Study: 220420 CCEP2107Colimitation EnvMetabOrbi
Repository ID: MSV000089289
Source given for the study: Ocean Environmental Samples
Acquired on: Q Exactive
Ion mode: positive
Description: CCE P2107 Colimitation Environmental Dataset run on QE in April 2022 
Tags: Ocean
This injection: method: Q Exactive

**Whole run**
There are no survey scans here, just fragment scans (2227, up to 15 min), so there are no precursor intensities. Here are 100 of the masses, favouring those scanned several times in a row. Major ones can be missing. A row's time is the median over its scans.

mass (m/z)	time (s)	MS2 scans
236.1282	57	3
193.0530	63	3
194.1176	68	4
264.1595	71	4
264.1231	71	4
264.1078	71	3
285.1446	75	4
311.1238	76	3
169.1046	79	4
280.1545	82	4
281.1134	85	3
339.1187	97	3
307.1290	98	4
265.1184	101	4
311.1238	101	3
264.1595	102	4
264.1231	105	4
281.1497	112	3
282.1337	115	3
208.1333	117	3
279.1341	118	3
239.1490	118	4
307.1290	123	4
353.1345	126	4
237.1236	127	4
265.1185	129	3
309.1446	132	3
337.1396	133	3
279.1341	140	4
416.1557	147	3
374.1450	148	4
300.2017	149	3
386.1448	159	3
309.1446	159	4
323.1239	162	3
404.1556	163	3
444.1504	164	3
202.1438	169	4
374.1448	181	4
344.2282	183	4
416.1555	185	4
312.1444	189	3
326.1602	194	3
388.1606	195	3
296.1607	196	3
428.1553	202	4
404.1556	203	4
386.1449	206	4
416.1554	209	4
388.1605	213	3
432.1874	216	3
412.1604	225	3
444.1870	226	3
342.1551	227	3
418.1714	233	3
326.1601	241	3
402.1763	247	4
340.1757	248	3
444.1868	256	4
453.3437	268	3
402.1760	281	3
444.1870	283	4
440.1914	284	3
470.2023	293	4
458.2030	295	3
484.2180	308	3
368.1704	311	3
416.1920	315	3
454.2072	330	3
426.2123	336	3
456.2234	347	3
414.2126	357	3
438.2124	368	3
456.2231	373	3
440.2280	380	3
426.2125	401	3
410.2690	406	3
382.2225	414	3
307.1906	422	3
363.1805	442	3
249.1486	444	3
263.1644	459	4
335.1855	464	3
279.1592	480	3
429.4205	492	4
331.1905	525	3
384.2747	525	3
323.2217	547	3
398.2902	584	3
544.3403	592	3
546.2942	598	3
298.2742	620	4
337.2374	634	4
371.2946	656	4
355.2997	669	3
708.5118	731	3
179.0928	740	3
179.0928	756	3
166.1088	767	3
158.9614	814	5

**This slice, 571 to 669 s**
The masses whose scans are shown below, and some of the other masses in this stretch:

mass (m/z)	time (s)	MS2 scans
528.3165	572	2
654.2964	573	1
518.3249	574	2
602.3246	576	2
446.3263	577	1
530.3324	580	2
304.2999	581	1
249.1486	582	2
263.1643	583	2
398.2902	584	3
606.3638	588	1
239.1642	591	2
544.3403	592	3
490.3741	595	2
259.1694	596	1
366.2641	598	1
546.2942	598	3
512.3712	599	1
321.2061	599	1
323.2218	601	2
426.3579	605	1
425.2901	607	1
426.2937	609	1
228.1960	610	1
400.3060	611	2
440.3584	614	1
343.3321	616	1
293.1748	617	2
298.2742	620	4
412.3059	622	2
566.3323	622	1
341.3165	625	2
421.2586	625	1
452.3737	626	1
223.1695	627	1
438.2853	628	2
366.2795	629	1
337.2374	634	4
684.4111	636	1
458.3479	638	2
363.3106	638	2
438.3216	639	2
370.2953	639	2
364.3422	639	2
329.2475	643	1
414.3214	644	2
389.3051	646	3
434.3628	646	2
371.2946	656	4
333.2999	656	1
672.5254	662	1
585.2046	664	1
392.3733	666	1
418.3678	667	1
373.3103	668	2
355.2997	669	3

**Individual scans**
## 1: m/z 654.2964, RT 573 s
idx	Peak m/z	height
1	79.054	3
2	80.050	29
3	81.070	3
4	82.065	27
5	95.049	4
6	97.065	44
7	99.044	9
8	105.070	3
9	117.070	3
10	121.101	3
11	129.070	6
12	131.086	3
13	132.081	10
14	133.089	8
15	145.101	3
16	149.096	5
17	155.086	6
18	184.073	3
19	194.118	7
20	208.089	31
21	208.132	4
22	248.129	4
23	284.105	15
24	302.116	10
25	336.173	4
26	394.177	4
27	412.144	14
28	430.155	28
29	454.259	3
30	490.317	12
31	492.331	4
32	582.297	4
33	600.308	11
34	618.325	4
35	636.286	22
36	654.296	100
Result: Formula C33H41ClFN7O4 ([M+H]+), rings plus double bonds: 16. No structure assigned.
Peaks:
79.054: C6H7+
81.070: C6H9+
82.065: C5H8N+
95.049: C6H7O+
97.065: C6H9O+
99.044: C5H7O2+
105.070: C8H9+
129.070: C10H9+
131.086: C10H11+
132.081: C9H10N+
155.086: C12H11+
490.317: C29H40N5O2+
600.308: C33H39FN7O3+
636.286: C33H40ClFN7O3+
654.296: C33H42ClFN7O4+ (precursor)

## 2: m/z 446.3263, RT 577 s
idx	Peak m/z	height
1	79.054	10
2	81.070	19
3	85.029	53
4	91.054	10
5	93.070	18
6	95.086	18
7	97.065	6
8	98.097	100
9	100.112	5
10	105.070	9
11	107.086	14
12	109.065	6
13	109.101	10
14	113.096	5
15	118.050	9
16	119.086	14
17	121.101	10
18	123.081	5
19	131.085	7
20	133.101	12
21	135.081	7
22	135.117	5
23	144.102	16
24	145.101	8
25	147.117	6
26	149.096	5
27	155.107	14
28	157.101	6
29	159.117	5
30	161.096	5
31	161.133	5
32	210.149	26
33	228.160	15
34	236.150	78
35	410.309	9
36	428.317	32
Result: The ion is C27H44NO4+. Estimated probability 0.97.
Peaks:
79.054: C6H7+
81.070: C6H9+
85.029: C4H5O2+
91.054: C7H7+
93.070: C7H9+
95.086: C7H11+
97.065: C6H9O+
98.097: C6H12N+
100.112: C6H14N+
105.070: C8H9+
107.086: C8H11+
109.065: C7H9O+
109.101: C8H13+
113.096: C7H13O+
118.050: C4H8NO3+
119.086: C9H11+
123.081: C8H11O+
131.085: C10H11+
135.081: C9H11O+
135.117: C10H15+
144.102: C7H14NO2+
147.117: C11H15+
149.096: C10H13O+
155.107: C9H15O2+
157.101: C12H13+
159.117: C12H15+
161.096: C11H13O+
161.133: C12H17+
210.149: C12H20NO2+
228.160: C12H22NO3+
428.317: C27H42NO3+

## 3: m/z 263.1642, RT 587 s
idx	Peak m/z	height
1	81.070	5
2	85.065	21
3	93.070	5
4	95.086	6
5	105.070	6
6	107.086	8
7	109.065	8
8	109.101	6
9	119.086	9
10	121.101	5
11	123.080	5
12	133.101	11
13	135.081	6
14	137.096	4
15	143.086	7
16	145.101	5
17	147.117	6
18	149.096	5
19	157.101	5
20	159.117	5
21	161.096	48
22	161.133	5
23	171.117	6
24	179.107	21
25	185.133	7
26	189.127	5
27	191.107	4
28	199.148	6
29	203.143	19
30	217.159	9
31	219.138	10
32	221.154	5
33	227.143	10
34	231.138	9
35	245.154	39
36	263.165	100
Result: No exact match. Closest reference: Zerumbone epoxide, CC1=CCCC2(C)OC2CC(C)(C)C=CC1=O ([M+H]+ 235.1693), shifted by +27.9949 (+CO). That gives C16H22O3 ([M+H]+). The formula is firmer than the structure.
Peaks:
95.086: C7H11+
105.070: C8H9+
107.086: C8H11+
109.065: C7H9O+
119.086: C9H11+
123.080: C8H11O+
135.081: C9H11O+
137.096: C9H13O+
143.086: C11H11+
147.117: C11H15+
149.096: C10H13O+
157.101: C12H13+
159.117: C12H15+
161.096: C11H13O+
161.133: C12H17+
171.117: C13H15+
179.107: C11H15O2+
189.127: C13H17O+
191.107: C12H15O2+
199.148: C15H19+
203.143: C14H19O+
217.159: C15H21O+
227.143: C16H19O+
245.154: C16H21O2+
263.165: C16H23O3+ (precursor)

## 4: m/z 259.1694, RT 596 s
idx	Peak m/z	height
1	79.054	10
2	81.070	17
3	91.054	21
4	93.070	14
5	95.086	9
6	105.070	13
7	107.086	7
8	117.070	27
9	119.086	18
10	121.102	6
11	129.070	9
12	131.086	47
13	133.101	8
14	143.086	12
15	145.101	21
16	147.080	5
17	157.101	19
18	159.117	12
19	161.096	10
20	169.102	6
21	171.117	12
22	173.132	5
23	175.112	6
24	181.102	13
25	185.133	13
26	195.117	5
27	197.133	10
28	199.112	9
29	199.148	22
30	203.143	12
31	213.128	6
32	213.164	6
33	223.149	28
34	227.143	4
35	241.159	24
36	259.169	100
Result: The ion is C17H23O2+. Estimated probability 1.00.
Peaks:
79.054: C6H7+
81.070: C6H9+
91.054: C7H7+
93.070: C7H9+
95.086: C7H11+
105.070: C8H9+
107.086: C8H11+
117.070: C9H9+
119.086: C9H11+
129.070: C10H9+
131.086: C10H11+
143.086: C11H11+
147.080: C10H11O+
157.101: C12H13+
159.117: C12H15+
161.096: C11H13O+
169.102: C13H13+
171.117: C13H15+
173.132: C13H17+
175.112: C12H15O+
181.102: C14H13+
185.133: C14H17+
195.117: C15H15+
197.133: C15H17+
199.112: C14H15O+
199.148: C15H19+
203.143: C14H19O+
213.128: C15H17O+
213.164: C16H21+
223.149: C17H19+
227.143: C16H19O+
241.159: C17H21O+
259.169: C17H23O2+ (precursor)

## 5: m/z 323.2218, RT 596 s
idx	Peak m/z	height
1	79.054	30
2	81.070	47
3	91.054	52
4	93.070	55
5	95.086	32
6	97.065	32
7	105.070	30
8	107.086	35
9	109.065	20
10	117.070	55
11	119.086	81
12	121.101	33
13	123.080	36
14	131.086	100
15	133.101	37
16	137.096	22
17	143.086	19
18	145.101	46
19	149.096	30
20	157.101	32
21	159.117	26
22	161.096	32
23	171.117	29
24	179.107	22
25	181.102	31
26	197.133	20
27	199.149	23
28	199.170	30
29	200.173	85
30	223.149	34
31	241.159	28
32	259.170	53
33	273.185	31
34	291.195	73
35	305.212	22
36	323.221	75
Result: The ion is C19H31O4+. Estimated probability 1.00.
Peaks:
79.054: C6H7+
81.070: C6H9+
91.054: C7H7+
93.070: C7H9+
95.086: C7H11+
97.065: C6H9O+
105.070: C8H9+
107.086: C8H11+
109.065: C7H9O+
117.070: C9H9+
119.086: C9H11+
123.080: C8H11O+
131.086: C10H11+
137.096: C9H13O+
143.086: C11H11+
149.096: C10H13O+
157.101: C12H13+
159.117: C12H15+
161.096: C11H13O+
171.117: C13H15+
179.107: C11H15O2+
199.170: C12H23O2+
223.149: C17H19+
241.159: C17H21O+
259.170: C17H23O2+
273.185: C18H25O2+
291.195: C18H27O3+
305.212: C19H29O3+
323.221: C19H31O4+ (precursor)
Chance of each structure for C19H30O4 [M+H]+:
COC(=O)CCCC=CCC=CCC=CCCCCC(=O)OC (in silico), p=0.12
methyl 16-methoxy-9-oxoheptadeca-10,12,14-trienoate, COC(=O)CCCCCCCC(=O)C=CC=CC=CC(C)OC, p=0.07
something else, p=0.81

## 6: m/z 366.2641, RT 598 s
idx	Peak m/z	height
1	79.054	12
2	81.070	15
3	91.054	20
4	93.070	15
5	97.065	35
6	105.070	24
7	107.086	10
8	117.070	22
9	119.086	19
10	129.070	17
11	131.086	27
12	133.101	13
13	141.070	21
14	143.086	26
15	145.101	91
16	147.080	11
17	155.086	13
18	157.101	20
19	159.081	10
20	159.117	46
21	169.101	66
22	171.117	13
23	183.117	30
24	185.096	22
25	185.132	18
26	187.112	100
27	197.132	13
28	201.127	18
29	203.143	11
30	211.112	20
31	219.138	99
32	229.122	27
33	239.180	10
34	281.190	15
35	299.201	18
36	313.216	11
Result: The ion is C21H36NO4+. Estimated probability 0.98.
Peaks:
79.054: C6H7+
81.070: C6H9+
91.054: C7H7+
93.070: C7H9+
97.065: C6H9O+
105.070: C8H9+
107.086: C8H11+
117.070: C9H9+
119.086: C9H11+
129.070: C10H9+
131.086: C10H11+
141.070: C11H9+
143.086: C11H11+
147.080: C10H11O+
155.086: C12H11+
157.101: C12H13+
159.081: C11H11O+
159.117: C12H15+
169.101: C13H13+
171.117: C13H15+
183.117: C14H15+
185.096: C13H13O+
185.132: C14H17+
187.112: C13H15O+
197.132: C15H17+
201.127: C14H17O+
203.143: C14H19O+
219.138: C14H19O2+
239.180: C18H23+
281.190: C20H25O+
299.201: C20H27O2+
313.216: C21H29O2+

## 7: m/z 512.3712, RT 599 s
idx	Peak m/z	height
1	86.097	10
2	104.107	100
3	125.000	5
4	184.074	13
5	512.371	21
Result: The ion is C25H55NO7P+. Estimated probability 0.99. Class: Glycerophospholipids.
Peaks:
86.097: C5H12N+
104.107: C5H14NO+
125.000: C2H6O4P+
184.074: C5H15NO4P+
512.371: C25H55NO7P+ (precursor)

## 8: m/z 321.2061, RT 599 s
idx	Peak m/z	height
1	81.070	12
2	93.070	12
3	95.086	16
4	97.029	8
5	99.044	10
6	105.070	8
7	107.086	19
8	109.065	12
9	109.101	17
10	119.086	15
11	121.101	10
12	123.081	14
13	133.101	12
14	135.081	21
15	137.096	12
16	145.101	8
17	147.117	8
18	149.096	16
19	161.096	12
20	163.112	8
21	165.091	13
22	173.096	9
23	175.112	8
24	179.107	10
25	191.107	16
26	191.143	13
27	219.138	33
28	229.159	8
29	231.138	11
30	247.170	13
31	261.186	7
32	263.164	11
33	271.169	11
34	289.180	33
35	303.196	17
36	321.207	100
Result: The ion is C19H29O4+. Estimated probability 1.00.
Peaks:
81.070: C6H9+
93.070: C7H9+
95.086: C7H11+
97.029: C5H5O2+
99.044: C5H7O2+
105.070: C8H9+
107.086: C8H11+
109.065: C7H9O+
109.101: C8H13+
119.086: C9H11+
123.081: C8H11O+
135.081: C9H11O+
137.096: C9H13O+
147.117: C11H15+
149.096: C10H13O+
161.096: C11H13O+
163.112: C11H15O+
165.091: C10H13O2+
173.096: C12H13O+
175.112: C12H15O+
179.107: C11H15O2+
191.107: C12H15O2+
191.143: C13H19O+
219.138: C14H19O2+
229.159: C16H21O+
231.138: C15H19O2+
247.170: C16H23O2+
261.186: C17H25O2+
263.164: C16H23O3+
271.169: C18H23O2+
289.180: C18H25O3+
303.196: C19H27O3+
321.207: C19H29O4+ (precursor)

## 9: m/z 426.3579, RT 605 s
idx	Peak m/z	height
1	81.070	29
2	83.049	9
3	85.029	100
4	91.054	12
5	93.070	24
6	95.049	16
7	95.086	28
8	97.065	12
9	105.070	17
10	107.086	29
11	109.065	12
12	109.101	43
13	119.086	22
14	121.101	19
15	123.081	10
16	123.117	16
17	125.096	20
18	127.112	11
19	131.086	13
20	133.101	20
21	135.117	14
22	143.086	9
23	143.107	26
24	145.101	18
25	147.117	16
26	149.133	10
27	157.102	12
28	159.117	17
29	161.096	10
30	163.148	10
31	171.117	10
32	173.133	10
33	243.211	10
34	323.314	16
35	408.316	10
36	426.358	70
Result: Tentative composition C25H48NO4+. Estimated probability 0.50.
Peaks:
81.070: C6H9+
83.049: C5H7O+
85.029: C4H5O2+
91.054: C7H7+
93.070: C7H9+
95.049: C6H7O+
95.086: C7H11+
97.065: C6H9O+
105.070: C8H9+
107.086: C8H11+
109.065: C7H9O+
109.101: C8H13+
119.086: C9H11+
123.081: C8H11O+
123.117: C9H15+
125.096: C8H13O+
127.112: C8H15O+
131.086: C10H11+
135.117: C10H15+
143.086: C11H11+
143.107: C8H15O2+
147.117: C11H15+
149.133: C11H17+
157.102: C12H13+
159.117: C12H15+
161.096: C11H13O+
163.148: C12H19+
171.117: C13H15+
173.133: C13H17+
426.358: C25H48NO4+ (precursor)

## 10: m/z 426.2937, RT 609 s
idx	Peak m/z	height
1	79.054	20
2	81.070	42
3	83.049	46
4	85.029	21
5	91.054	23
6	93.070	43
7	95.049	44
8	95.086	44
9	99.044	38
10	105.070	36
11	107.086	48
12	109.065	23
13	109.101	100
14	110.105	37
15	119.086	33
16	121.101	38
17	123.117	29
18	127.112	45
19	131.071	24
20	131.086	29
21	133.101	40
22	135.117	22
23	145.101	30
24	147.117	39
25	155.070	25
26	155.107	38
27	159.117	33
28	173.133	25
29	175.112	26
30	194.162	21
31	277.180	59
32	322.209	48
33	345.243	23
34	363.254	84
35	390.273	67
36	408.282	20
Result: Tentative composition C24H41O6+. The selected precursor is its M+1 isotope peak. Estimated probability 0.85.

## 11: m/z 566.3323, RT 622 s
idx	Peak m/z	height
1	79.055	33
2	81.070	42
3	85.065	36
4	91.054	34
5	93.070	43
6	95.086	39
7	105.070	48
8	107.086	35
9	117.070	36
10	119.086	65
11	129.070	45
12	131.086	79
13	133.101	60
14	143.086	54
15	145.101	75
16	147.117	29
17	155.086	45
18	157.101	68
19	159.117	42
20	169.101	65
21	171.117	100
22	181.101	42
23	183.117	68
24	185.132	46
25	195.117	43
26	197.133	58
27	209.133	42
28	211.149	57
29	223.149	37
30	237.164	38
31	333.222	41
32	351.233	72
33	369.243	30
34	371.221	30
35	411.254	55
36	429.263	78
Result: C30H48NO9+; most likely C30H44O9 as [M+NH4]+. No structure assigned. Estimated probability 1.00.
Peaks:
79.055: C6H7+
81.070: C6H9+
85.065: C5H9O+
91.054: C7H7+
93.070: C7H9+
95.086: C7H11+
105.070: C8H9+
107.086: C8H11+
117.070: C9H9+
119.086: C9H11+
129.070: C10H9+
131.086: C10H11+
143.086: C11H11+
147.117: C11H15+
155.086: C12H11+
157.101: C12H13+
159.117: C12H15+
169.101: C13H13+
171.117: C13H15+
181.101: C14H13+
183.117: C14H15+
185.132: C14H17+
195.117: C15H15+
197.133: C15H17+
209.133: C16H17+
211.149: C16H19+
223.149: C17H19+
237.164: C18H21+
369.243: C24H33O3+
371.221: C23H31O4+
429.263: C26H37O5+

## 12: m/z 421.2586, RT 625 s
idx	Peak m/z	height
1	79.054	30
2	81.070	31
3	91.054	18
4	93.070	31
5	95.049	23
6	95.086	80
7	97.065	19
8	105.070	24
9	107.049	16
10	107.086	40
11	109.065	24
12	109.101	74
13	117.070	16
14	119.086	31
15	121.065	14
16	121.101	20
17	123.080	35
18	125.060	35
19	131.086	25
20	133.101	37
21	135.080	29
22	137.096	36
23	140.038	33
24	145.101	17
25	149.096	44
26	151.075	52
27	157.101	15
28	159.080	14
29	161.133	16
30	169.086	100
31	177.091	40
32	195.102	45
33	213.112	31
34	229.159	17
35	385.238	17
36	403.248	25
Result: The ion is C24H37O6+. Estimated probability 1.00.
Peaks:
79.054: C6H7+
81.070: C6H9+
91.054: C7H7+
93.070: C7H9+
95.049: C6H7O+
95.086: C7H11+
97.065: C6H9O+
105.070: C8H9+
107.049: C7H7O+
107.086: C8H11+
109.065: C7H9O+
109.101: C8H13+
117.070: C9H9+
119.086: C9H11+
121.065: C8H9O+
123.080: C8H11O+
125.060: C7H9O2+
131.086: C10H11+
135.080: C9H11O+
137.096: C9H13O+
149.096: C10H13O+
151.075: C9H11O2+
157.101: C12H13+
159.080: C11H11O+
161.133: C12H17+
169.086: C9H13O3+
177.091: C11H13O2+
195.102: C11H15O3+
213.112: C11H17O4+
229.159: C16H21O+
385.238: C24H33O4+
403.248: C24H35O5+

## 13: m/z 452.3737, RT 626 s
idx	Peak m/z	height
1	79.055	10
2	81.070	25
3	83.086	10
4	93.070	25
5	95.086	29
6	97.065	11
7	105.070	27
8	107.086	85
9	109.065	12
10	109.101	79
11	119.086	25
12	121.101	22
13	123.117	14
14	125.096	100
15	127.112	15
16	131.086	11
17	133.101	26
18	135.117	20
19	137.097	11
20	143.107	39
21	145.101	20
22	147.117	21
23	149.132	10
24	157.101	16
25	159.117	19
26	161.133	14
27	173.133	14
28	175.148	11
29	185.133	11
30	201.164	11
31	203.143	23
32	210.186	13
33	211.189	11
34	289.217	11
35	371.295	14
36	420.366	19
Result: The ion is C27H50NO4+. Estimated probability 0.99.
Peaks:
79.055: C6H7+
81.070: C6H9+
83.086: C6H11+
93.070: C7H9+
95.086: C7H11+
97.065: C6H9O+
105.070: C8H9+
107.086: C8H11+
109.065: C7H9O+
109.101: C8H13+
119.086: C9H11+
123.117: C9H15+
125.096: C8H13O+
127.112: C8H15O+
131.086: C10H11+
135.117: C10H15+
137.097: C9H13O+
143.107: C8H15O2+
147.117: C11H15+
149.132: C11H17+
157.101: C12H13+
159.117: C12H15+
161.133: C12H17+
173.133: C13H17+
175.148: C13H19+
185.133: C14H17+
201.164: C15H21+
203.143: C14H19O+
210.186: C13H24NO+
371.295: C25H39O2+

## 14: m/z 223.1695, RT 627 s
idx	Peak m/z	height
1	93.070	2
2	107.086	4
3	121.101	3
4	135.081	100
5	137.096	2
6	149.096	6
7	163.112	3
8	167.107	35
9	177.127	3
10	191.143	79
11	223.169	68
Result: The ion is C14H23O2+. Estimated probability 1.00.
Peaks:
135.081: C9H11O+
149.096: C10H13O+
167.107: C10H15O2+
191.143: C13H19O+
223.169: C14H23O2+ (precursor)

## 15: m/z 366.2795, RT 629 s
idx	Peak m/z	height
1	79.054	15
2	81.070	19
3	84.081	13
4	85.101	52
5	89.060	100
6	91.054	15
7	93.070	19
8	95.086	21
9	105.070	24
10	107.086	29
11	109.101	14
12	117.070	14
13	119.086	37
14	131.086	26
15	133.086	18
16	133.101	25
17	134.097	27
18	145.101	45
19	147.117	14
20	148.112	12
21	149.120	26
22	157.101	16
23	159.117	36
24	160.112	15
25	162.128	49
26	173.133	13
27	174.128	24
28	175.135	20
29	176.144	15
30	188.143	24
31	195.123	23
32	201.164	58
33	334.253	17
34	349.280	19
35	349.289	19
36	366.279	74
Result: Precursor loses CH4O to 334.253. Low-mass fragments fit 174.128 C12H16N+, 173.133 C13H17+, 162.128 C11H16N+, 160.112 C11H14N+, 159.117 C12H15+, 157.101 C12H13+, 148.112 C10H14N+, 147.117 C11H15+, 134.097 C9H12N+, 131.086 C10H11+, 119.086 C9H11+, 117.070 C9H9+, 109.101 C8H13+, 107.086 C8H11+, 105.070 C8H9+, 95.086 C7H11+, 93.070 C7H9+, 91.054 C7H7+, 89.060 C4H9O2+, 85.101 C6H13+, 84.081 C5H10N+, 81.070 C6H9+, 79.054 C6H7+. Often a marker: 91.054 (benzyl or tropylium), 89.060 (polyethylene glycol unit); isomers are possible.

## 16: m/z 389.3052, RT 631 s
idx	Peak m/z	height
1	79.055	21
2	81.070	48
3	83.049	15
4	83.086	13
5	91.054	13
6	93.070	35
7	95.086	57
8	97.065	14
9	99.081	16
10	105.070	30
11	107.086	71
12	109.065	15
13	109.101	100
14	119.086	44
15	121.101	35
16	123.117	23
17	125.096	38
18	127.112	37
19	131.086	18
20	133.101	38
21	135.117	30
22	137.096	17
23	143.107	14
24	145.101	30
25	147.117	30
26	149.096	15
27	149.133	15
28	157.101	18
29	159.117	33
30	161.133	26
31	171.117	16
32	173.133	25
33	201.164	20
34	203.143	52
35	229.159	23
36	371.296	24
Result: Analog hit: FA 20:5 ethyl ester | [M+H]+ | delta +58.0419 | +C3H6O. So [M+H]+ of C25H40O3. The formula is firmer than the structure.
Peaks:
79.055: C6H7+
81.070: C6H9+
91.054: C7H7+
93.070: C7H9+
95.086: C7H11+
105.070: C8H9+
107.086: C8H11+
109.101: C8H13+
119.086: C9H11+
123.117: C9H15+
125.096: C8H13O+
127.112: C8H15O+
131.086: C10H11+
135.117: C10H15+
137.096: C9H13O+
147.117: C11H15+
149.096: C10H13O+
149.133: C11H17+
157.101: C12H13+
159.117: C12H15+
161.133: C12H17+
171.117: C13H15+
173.133: C13H17+
201.164: C15H21+
203.143: C14H19O+
229.159: C16H21O+

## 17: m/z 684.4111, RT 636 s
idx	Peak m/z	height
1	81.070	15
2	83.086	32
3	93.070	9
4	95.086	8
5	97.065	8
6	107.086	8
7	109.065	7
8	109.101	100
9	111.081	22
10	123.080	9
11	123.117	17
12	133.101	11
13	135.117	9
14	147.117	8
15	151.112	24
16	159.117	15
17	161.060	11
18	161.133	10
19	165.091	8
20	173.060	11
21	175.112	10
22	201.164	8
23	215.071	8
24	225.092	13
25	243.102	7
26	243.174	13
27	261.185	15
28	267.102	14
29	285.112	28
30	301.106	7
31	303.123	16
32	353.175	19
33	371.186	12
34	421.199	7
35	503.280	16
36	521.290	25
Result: C39H58NO9+; most likely C39H54O9 as [M+NH4]+. No structure assigned. Estimated probability 0.97.
Peaks:
81.070: C6H9+
83.086: C6H11+
93.070: C7H9+
95.086: C7H11+
97.065: C6H9O+
107.086: C8H11+
109.065: C7H9O+
109.101: C8H13+
111.081: C7H11O+
123.080: C8H11O+
123.117: C9H15+
135.117: C10H15+
147.117: C11H15+
151.112: C10H15O+
159.117: C12H15+
161.060: C10H9O2+
161.133: C12H17+
165.091: C10H13O2+
173.060: C11H9O2+
175.112: C12H15O+
201.164: C15H21+
215.071: C13H11O3+
225.092: C15H13O2+
243.102: C15H15O3+
243.174: C17H23O+
261.185: C17H25O2+
267.102: C17H15O3+
285.112: C17H17O4+
301.106: C17H17O5+
303.123: C17H19O5+
353.175: C22H25O4+
371.186: C22H27O5+
521.290: C32H41O6+

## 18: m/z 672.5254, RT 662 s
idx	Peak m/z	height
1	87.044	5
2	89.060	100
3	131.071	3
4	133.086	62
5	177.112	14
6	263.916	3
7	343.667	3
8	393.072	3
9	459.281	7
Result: C34H74NO11+; most likely C34H70O11 as [M+NH4]+. No structure assigned. Estimated probability 0.92. Class: Organooxygen compounds.
Peaks:
87.044: C4H7O2+
89.060: C4H9O2+
177.112: C8H17O4+
459.281: C20H43O11+
Chance of each structure for C34H70O11 [M+NH4]+:
CCCCCCCCCCCCCCOCCOCCOCCOCCOCCOCCOCCOCCOCCOCCO, p=0.28
CCCCCCCCCCCCC(C)OCCOCCOCCOCCOCCOCCOCCOCCOCCOCCO (in silico), p=0.05
something else, p=0.67

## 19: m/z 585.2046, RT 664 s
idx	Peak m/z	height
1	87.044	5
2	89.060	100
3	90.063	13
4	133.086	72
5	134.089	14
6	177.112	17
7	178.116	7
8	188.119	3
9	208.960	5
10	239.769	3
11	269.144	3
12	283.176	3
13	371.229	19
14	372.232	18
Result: Low-mass fragments fit 89.060 C4H9O2+. Often a marker: 89.060 (polyethylene glycol unit); isomers are possible.

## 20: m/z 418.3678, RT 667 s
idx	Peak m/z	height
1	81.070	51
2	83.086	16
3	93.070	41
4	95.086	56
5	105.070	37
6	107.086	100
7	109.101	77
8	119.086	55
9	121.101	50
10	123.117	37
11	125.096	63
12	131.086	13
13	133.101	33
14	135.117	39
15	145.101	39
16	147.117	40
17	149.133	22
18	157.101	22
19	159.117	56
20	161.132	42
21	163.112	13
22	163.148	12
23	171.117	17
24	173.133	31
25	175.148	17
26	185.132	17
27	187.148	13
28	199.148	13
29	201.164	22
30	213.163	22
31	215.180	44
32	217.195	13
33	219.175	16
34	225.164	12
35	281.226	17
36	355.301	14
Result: The ion is C27H48NO2+. Estimated probability 0.99.
Peaks:
81.070: C6H9+
83.086: C6H11+
93.070: C7H9+
95.086: C7H11+
105.070: C8H9+
107.086: C8H11+
109.101: C8H13+
119.086: C9H11+
123.117: C9H15+
125.096: C8H13O+
131.086: C10H11+
135.117: C10H15+
147.117: C11H15+
149.133: C11H17+
157.101: C12H13+
159.117: C12H15+
161.132: C12H17+
163.112: C11H15O+
163.148: C12H19+
171.117: C13H15+
173.133: C13H17+
175.148: C13H19+
185.132: C14H17+
187.148: C14H19+
199.148: C15H19+
201.164: C15H21+
213.163: C16H21+
215.180: C16H23+
217.195: C16H25+
219.175: C15H23O+
225.164: C17H21+
355.301: C25H39O+

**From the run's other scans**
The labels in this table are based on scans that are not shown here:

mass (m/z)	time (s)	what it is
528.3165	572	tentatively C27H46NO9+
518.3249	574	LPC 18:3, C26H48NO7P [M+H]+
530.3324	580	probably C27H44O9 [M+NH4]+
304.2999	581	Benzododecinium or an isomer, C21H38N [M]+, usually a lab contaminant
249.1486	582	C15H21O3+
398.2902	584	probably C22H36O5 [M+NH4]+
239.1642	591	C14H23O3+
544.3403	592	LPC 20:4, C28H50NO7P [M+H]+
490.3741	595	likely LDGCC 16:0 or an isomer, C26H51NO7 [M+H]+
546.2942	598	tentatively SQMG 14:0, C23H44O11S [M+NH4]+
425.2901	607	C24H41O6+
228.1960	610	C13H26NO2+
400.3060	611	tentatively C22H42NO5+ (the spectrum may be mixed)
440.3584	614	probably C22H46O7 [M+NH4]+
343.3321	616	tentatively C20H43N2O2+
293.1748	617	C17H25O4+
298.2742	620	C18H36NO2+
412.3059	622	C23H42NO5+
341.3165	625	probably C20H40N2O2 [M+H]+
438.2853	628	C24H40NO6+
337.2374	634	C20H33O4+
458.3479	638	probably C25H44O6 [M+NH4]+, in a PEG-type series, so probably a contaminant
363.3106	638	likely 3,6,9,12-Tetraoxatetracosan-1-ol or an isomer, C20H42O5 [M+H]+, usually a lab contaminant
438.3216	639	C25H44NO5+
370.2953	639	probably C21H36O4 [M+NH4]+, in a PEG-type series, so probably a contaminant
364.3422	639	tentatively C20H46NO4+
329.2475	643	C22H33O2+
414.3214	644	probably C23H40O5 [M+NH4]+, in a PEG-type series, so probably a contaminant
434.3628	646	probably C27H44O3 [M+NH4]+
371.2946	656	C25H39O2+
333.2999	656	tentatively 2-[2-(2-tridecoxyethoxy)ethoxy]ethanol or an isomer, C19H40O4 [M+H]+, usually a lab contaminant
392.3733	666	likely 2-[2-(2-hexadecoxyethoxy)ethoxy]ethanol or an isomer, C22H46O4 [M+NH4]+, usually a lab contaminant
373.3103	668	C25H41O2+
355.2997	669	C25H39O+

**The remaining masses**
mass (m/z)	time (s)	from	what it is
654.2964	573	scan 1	probably C33H41ClFN7O4 [M+H]+
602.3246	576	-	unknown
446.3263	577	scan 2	C27H44NO4+
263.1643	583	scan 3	probably C16H22O3 [M+H]+
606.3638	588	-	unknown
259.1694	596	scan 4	C17H23O2+
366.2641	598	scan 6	C21H36NO4+
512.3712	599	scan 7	C25H55NO7P+
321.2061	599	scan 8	C19H29O4+
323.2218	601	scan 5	C19H31O4+
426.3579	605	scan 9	tentatively C25H48NO4+
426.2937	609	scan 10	perhaps an isotope peak of C24H41O6+
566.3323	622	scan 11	probably C30H44O9 [M+NH4]+
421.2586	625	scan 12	C24H37O6+
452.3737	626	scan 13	C27H50NO4+
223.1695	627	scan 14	C14H23O2+
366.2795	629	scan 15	unknown
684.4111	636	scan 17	probably C39H54O9 [M+NH4]+
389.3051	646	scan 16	probably C25H40O3 [M+H]+
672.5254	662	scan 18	probably C34H70O11 [M+NH4]+
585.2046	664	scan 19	unknown
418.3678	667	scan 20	C27H48NO2+